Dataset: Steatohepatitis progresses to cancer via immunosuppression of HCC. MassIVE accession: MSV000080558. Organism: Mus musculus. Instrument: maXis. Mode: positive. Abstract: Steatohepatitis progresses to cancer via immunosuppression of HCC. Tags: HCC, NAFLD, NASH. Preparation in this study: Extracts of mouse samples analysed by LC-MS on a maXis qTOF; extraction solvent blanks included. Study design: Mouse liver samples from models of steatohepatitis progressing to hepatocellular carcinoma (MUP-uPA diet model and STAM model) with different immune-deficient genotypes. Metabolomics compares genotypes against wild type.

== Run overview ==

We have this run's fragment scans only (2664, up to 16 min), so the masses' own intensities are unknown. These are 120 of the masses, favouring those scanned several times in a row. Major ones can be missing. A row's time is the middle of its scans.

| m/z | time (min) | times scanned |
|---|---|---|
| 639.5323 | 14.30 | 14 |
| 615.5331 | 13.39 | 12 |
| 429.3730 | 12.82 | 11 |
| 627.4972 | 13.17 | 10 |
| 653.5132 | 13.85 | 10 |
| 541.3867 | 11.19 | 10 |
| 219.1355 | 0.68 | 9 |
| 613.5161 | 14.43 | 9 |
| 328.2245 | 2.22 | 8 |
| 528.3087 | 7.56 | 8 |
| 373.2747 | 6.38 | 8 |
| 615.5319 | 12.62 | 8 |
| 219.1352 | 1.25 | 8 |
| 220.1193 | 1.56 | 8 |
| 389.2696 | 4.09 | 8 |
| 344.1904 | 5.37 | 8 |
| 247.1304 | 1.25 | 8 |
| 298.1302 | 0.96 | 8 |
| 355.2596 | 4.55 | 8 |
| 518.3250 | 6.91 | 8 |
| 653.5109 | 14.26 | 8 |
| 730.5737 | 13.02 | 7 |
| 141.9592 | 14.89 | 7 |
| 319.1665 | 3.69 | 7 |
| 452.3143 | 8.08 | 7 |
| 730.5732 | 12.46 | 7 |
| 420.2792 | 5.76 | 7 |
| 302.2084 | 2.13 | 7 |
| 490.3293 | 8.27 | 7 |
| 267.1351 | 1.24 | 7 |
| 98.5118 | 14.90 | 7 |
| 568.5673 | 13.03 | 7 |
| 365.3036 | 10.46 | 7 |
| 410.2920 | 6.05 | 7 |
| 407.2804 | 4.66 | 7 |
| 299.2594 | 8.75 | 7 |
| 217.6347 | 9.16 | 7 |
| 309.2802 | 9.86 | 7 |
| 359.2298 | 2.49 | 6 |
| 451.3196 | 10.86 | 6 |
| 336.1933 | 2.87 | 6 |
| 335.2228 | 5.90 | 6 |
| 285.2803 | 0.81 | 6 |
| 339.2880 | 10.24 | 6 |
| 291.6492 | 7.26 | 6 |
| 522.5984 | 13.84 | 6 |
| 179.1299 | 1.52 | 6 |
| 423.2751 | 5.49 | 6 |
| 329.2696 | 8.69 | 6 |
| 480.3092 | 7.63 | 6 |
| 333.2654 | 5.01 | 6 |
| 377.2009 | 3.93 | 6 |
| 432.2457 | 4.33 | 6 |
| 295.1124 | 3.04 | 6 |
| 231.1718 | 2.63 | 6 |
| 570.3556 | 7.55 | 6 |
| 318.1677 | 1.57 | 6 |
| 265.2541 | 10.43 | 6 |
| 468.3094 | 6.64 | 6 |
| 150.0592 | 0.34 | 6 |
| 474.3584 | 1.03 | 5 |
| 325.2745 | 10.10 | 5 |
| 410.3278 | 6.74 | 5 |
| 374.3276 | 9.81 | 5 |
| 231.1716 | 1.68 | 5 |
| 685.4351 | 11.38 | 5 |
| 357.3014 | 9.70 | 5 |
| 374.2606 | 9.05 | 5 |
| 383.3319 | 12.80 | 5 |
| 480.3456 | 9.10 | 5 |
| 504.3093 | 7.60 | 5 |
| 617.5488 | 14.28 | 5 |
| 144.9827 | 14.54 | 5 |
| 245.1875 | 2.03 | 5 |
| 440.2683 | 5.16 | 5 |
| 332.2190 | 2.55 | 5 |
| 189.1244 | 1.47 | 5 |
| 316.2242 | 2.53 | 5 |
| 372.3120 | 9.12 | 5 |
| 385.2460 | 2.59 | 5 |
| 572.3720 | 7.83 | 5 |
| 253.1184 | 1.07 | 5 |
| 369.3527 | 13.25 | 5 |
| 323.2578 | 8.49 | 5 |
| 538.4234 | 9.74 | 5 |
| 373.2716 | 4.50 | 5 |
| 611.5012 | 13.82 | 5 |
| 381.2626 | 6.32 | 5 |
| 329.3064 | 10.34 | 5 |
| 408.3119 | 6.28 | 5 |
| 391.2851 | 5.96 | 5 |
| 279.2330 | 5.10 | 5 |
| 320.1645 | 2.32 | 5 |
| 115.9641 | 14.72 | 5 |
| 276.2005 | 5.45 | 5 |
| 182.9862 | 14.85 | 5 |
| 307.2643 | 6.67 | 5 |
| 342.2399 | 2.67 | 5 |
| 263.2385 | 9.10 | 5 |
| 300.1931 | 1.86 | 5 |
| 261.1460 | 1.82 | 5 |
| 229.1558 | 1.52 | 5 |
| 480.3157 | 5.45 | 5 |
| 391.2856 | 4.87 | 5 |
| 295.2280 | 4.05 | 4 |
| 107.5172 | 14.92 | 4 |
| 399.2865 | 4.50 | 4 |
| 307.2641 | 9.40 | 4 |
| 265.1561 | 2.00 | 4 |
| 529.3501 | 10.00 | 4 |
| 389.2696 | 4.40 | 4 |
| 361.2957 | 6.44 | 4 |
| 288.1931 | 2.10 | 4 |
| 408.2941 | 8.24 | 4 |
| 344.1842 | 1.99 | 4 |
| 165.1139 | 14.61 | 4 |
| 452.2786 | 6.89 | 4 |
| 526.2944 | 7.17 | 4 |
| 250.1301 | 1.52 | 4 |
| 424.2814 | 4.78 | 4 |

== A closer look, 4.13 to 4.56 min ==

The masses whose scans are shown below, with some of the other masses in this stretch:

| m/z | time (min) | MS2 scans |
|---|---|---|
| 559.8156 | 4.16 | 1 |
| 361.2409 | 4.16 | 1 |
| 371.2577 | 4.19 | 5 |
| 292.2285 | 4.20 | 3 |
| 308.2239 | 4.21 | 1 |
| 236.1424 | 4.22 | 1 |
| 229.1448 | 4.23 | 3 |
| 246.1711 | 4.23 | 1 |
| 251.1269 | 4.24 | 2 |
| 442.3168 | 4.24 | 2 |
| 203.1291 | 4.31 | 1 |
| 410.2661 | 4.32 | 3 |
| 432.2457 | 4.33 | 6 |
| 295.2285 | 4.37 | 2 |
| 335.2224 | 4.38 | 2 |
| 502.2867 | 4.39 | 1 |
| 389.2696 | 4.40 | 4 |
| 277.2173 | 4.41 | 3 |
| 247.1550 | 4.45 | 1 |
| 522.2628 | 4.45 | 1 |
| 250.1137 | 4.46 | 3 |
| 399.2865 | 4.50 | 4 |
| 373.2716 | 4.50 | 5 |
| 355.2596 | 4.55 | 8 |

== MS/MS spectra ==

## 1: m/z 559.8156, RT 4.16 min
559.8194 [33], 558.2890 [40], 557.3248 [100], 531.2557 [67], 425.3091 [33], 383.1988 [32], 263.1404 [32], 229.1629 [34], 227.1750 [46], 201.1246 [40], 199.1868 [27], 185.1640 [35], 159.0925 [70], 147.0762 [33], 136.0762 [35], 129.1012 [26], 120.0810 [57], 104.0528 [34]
Fragments with one fitting formula: 147.0762 C5H11N2O3+, 120.0810 C8H10N+. No formula scored well. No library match.

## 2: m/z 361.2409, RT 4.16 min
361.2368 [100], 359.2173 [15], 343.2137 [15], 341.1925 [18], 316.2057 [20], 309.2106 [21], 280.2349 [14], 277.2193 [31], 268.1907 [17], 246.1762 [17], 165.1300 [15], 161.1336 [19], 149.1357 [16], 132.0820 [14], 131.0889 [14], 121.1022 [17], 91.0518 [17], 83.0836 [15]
Ion formula probably C22H33O4+. This scan alone may not settle the call. Some main peaks are unassigned, so the spectrum may be mixed.

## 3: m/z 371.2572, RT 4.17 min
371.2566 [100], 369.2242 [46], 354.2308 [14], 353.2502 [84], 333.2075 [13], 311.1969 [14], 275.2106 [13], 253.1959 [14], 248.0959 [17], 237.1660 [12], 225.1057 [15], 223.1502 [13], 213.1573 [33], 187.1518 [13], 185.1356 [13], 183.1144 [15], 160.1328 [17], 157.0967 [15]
Precursor loses NH3 to 354.2308. No formula scored well. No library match.

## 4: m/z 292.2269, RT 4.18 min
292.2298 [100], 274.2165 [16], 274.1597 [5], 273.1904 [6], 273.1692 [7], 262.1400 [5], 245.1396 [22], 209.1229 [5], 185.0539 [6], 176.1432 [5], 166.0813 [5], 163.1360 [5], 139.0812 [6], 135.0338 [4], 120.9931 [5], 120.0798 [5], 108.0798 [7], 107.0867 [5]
Precursor loses H2O to 274.2165. Ion formula probably C18H30NO2+.

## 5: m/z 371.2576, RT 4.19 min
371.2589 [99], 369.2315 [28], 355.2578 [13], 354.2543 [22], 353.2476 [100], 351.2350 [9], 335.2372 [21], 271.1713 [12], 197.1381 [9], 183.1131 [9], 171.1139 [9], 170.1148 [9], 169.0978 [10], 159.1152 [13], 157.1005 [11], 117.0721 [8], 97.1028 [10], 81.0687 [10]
Precursor loses H2O to 353.2476, 2 H2O to 335.2372. Ion formula probably C24H35O3+. Confidence 0.87.

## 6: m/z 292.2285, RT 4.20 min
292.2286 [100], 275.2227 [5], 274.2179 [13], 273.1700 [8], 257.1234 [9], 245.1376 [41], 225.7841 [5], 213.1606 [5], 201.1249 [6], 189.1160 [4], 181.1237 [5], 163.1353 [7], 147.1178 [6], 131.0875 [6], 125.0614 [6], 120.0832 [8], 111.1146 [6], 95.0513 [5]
Precursor loses H2O to 274.2179. Ion formula probably C18H30NO2+.

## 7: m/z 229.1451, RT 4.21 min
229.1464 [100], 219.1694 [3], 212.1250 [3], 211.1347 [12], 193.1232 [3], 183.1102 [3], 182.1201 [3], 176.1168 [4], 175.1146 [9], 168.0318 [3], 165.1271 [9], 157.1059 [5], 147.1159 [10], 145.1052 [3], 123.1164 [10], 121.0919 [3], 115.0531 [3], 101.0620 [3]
Precursor loses H2O to 211.1347, 2 H2O to 193.1232, 3 H2O to 175.1146. The ion is C12H21O4+. This scan alone may not settle the call.

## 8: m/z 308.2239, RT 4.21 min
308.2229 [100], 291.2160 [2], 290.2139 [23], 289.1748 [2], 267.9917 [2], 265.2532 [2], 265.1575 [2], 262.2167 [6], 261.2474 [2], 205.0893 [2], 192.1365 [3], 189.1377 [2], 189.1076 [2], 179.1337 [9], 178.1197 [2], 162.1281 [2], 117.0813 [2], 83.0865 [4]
Precursor loses H2O to 290.2139, CH2O2 to 262.2167. C18H30NO3+; most likely C18H29NO3 as [M+H]+. No structure assigned. Confidence 0.79.
Possible structures for C18H29NO3 [M+H]+ (probability):
- O=C(O)CC1(CN2CC3(CCCCC3)CC2=O)CCCCC1 (38%)
- something else (62%)

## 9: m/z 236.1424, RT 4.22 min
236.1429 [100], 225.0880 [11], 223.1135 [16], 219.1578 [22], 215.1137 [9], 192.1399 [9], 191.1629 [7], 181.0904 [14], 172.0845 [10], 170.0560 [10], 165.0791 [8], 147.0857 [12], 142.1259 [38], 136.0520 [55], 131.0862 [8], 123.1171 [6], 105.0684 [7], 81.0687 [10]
Fragments with one fitting formula: 131.0862 C10H11+. No formula scored well. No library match.

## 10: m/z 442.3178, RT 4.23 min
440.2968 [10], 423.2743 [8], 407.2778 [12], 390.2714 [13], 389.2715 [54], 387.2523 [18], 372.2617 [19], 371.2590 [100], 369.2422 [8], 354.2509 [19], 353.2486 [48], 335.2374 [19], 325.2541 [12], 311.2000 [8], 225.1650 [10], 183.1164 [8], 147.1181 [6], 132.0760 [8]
C24H44NO6+; most likely C24H40O6 as [M+NH4]+. No structure assigned. Confidence 0.72. Likely class: Steroids and steroid derivatives.
Possible structures for C24H40O6 [M+NH4]+ (probability):
- CC(CCC(=O)O)C1CCC2C3C(O)CC4CCC(O)C(O)C4(C)C3CC(O)C12C (20%)
- CC(CCC(=O)O)C1CCC2C3C(O)CC4C(O)CC(O)CC4(C)C3CC(O)C12C (12%)
- CC(CCC(=O)O)C1CCC2C3C(O)C(O)C4CCC(O)CC4(C)C3CC(O)C12C (7%)
- CC(CCC(=O)O)C1CCC2C3C(O)CC4(O)CC(O)CCC4(C)C3CC(O)C12C (6%)
- 1beta-Hydroxycholic acid, CC(CCC(=O)O)C1CCC2C3C(O)CC4CC(O)CC(O)C4(C)C3CC(O)C12C (5%)
- something else (50%)

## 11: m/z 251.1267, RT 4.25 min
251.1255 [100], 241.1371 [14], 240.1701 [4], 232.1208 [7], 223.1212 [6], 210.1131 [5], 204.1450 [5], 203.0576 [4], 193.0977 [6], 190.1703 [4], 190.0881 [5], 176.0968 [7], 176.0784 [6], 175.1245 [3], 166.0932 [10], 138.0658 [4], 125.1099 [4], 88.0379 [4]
Ion formula probably C12H20NaO4+. This scan alone may not settle the call.

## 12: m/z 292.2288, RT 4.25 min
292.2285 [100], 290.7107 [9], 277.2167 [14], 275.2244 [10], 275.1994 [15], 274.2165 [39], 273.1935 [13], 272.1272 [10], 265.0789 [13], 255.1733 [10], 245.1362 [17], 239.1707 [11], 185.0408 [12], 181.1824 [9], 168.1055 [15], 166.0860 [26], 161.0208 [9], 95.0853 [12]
Precursor loses H2O to 274.2165. The ion is C18H30NO2+.

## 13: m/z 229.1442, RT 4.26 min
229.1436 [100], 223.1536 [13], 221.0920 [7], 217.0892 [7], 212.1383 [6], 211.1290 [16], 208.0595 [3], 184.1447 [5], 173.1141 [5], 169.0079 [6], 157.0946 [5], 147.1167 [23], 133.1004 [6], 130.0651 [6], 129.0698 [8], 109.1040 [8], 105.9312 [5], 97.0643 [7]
The ion is C12H21O4+. This scan alone may not settle the call.

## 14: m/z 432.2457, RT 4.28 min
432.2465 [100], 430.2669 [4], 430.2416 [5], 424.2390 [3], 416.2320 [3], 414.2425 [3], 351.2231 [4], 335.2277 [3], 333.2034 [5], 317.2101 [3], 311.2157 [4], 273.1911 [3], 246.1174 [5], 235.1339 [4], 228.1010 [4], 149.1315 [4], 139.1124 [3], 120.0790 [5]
The ion is C21H35N3NaO5+. This ion alone may not settle the call.

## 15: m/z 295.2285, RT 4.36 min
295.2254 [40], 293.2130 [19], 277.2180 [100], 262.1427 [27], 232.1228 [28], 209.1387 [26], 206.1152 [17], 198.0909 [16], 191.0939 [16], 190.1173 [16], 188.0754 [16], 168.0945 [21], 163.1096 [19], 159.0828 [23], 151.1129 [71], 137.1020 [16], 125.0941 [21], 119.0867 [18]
Precursor loses H2O to 277.2180. Ion formula probably C18H31O3+. Some main peaks are unassigned, so the spectrum may be mixed.

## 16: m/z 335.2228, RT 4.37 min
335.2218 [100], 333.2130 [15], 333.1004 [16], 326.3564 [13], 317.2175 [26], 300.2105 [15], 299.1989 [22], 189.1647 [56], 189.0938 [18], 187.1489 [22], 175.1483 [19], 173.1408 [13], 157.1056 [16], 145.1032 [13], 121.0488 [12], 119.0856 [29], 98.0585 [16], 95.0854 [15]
Precursor loses C6H10O4 to 189.1647. The ion is C20H31O4+.

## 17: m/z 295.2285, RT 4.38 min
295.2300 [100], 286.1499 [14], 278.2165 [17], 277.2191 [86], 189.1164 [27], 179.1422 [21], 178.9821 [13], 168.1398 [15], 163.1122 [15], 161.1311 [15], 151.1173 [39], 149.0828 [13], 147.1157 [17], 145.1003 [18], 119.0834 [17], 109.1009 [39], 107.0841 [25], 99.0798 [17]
Precursor loses H2O to 277.2191. Ion formula probably C18H31O3+.

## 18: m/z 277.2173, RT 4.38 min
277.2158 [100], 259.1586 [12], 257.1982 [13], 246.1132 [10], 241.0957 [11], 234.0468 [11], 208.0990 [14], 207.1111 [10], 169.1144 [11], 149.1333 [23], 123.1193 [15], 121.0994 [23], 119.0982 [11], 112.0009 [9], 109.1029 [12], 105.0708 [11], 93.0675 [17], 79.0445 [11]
Ion formula probably C18H29O2+.

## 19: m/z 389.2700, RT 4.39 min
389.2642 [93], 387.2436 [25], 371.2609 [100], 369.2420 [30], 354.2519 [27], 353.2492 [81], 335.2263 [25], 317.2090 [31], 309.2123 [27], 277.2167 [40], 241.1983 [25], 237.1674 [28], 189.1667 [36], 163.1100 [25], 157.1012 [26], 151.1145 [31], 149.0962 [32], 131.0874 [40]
Precursor loses H2O to 371.2609, 2 H2O to 353.2492. No formula scored well. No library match.

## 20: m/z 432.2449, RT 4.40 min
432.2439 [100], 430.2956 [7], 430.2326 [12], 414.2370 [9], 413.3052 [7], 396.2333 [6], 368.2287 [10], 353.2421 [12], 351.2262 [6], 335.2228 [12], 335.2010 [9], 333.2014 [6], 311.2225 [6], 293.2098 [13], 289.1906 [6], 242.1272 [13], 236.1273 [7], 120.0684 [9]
Precursor loses H2O to 414.2370, CH2O2 + H2O to 368.2287. Ion formula probably C21H35N3NaO5+. This ion alone may not settle the call. Confidence 0.67.

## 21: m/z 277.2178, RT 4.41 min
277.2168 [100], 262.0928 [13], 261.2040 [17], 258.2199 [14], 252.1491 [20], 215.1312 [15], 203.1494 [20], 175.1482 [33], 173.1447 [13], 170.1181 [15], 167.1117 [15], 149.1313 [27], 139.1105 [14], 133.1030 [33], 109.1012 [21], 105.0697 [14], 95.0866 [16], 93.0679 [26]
Ion formula probably C18H29O2+.

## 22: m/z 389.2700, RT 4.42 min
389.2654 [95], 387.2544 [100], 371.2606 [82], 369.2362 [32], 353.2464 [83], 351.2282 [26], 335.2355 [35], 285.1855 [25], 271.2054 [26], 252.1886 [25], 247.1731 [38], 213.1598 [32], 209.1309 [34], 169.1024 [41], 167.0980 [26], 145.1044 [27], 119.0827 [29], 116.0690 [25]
Precursor loses H2O to 371.2606. Fragments with one fitting formula: 169.1024 C13H13+. No formula scored well. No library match.

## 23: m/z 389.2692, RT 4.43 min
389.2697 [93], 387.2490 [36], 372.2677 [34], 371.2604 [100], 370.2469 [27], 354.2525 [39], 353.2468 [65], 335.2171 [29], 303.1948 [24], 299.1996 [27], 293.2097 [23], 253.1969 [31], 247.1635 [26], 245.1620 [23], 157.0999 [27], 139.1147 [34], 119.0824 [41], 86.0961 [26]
Precursor loses H2O to 371.2604, 2 H2O to 353.2468. Fragments with one fitting formula: 86.0961 C5H12N+. No formula scored well. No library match.

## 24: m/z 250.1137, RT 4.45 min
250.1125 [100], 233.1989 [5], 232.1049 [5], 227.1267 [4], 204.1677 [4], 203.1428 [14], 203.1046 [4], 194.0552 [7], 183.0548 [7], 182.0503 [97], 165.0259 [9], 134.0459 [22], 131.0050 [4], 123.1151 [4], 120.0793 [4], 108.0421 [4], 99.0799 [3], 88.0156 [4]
Precursor loses C5H8 to 182.0503. Tentatively N-(3-methylbut-2-enyl)-2-methylsulfanyl-7H-purin-6-amine, CSc1nc(NCC=C(C)C)c2[nH]cnc2n1 (C11H15N5S, [M+H]+). This scan alone may not settle the call. Confidence 0.54.
Possible structures for C11H15N5S [M+H]+ (probability):
- N-(3-methylbut-2-enyl)-2-methylsulfanyl-7H-purin-6-amine, CSc1nc(NCC=C(C)C)c2[nH]cnc2n1 (54%)
- something else (46%)

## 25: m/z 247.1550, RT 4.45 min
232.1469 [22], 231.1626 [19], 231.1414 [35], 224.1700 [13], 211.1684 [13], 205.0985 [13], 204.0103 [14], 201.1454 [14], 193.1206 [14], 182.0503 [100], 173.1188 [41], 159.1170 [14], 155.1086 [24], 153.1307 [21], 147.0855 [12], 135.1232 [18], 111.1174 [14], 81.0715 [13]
The ion is C12H23O5+. This scan alone may not settle the call. Some main peaks are unassigned, so the spectrum may be mixed.

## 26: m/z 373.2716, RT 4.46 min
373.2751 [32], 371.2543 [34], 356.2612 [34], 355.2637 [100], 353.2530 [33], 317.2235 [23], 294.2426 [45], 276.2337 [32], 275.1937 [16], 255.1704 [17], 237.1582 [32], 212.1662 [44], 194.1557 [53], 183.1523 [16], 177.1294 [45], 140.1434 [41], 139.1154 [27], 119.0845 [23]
The ion is C24H37O3+. This scan alone may not settle the call. Some main peaks are unassigned, so the spectrum may be mixed.

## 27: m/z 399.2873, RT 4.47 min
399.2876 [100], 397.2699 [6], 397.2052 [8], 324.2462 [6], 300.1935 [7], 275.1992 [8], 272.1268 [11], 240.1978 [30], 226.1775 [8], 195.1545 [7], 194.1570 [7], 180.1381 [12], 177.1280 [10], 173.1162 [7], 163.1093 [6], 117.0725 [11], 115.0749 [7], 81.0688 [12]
Tentative formulas, best first: C21H39N2O5+, score 0.09. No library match.

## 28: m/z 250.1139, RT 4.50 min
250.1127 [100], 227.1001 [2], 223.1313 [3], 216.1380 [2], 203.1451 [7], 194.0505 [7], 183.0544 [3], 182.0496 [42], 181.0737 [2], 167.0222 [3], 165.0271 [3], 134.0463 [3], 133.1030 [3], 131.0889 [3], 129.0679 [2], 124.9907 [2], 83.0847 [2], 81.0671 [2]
Precursor loses C4H8 to 194.0505. Tentatively N-(3-methylbut-2-enyl)-2-methylsulfanyl-7H-purin-6-amine, CSc1nc(NCC=C(C)C)c2[nH]cnc2n1 (C11H15N5S, [M+H]+). This scan alone may not settle the call. Confidence 0.54.
Possible structures for C11H15N5S [M+H]+ (probability):
- N-(3-methylbut-2-enyl)-2-methylsulfanyl-7H-purin-6-amine, CSc1nc(NCC=C(C)C)c2[nH]cnc2n1 (54%)
- something else (46%)

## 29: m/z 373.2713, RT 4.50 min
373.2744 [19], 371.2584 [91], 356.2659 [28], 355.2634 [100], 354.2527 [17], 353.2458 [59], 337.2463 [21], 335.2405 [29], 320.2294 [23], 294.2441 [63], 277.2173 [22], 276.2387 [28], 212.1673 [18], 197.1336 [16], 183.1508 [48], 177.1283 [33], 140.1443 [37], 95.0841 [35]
The ion is C24H37O3+. This scan alone may not settle the call.

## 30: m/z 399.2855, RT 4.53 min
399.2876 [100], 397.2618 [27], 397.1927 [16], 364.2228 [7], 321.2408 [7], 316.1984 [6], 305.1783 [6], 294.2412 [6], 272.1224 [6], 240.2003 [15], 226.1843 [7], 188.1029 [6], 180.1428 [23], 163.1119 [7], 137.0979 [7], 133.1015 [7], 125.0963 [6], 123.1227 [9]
Precursor loses C6H6 to 321.2408. Fragments with one fitting formula: 137.0979 C9H13O+, 133.1015 C10H13+. No formula scored well. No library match.

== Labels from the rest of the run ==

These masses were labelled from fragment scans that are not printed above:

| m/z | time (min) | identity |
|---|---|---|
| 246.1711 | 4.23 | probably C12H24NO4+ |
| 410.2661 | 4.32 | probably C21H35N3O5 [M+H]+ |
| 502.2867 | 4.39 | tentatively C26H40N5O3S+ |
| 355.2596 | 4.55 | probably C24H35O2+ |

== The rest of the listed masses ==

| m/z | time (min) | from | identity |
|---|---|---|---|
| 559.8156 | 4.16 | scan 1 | unassigned |
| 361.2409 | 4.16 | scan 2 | tentatively C22H33O4+ (the spectrum may be mixed) |
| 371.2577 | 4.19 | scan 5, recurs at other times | tentatively C24H35O3+ (perhaps background, or a peak's tail) |
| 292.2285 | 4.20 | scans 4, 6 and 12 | tentatively C18H30NO2+ |
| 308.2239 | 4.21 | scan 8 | probably C18H29NO3 [M+H]+ |
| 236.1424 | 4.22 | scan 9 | unassigned |
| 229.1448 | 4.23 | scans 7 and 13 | probably C12H21O4+ |
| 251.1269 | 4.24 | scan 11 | tentatively C12H20NaO4+ |
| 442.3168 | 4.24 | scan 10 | probably C24H40O6 [M+NH4]+ |
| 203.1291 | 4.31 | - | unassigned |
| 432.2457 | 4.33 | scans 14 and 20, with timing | probably [M+Na]+ of the molecule that gives 410.2661 (C21H35N3O5) |
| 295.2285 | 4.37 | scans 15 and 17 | tentatively C18H31O3+ (the spectrum may be mixed) |
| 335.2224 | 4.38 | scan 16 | probably C20H31O4+ |
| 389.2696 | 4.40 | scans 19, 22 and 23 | unassigned |
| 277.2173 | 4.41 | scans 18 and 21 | tentatively C18H29O2+ |
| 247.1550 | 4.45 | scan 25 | probably C12H23O5+ (the spectrum may be mixed) |
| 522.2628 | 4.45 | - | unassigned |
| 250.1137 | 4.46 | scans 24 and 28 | tentatively N-(3-methylbut-2-enyl)-2-methylsulfanyl-7H-purin-6-amine, C11H15N5S [M+H]+ |
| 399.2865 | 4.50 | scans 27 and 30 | unassigned |
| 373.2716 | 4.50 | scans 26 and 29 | probably C24H37O3+ (the spectrum may be mixed) |

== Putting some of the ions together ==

- At 4.32 min, 2 masses probably come from one molecule, C21H35N3O5: 410.2661 [M+H]+ and 432.2457 [M+Na]+.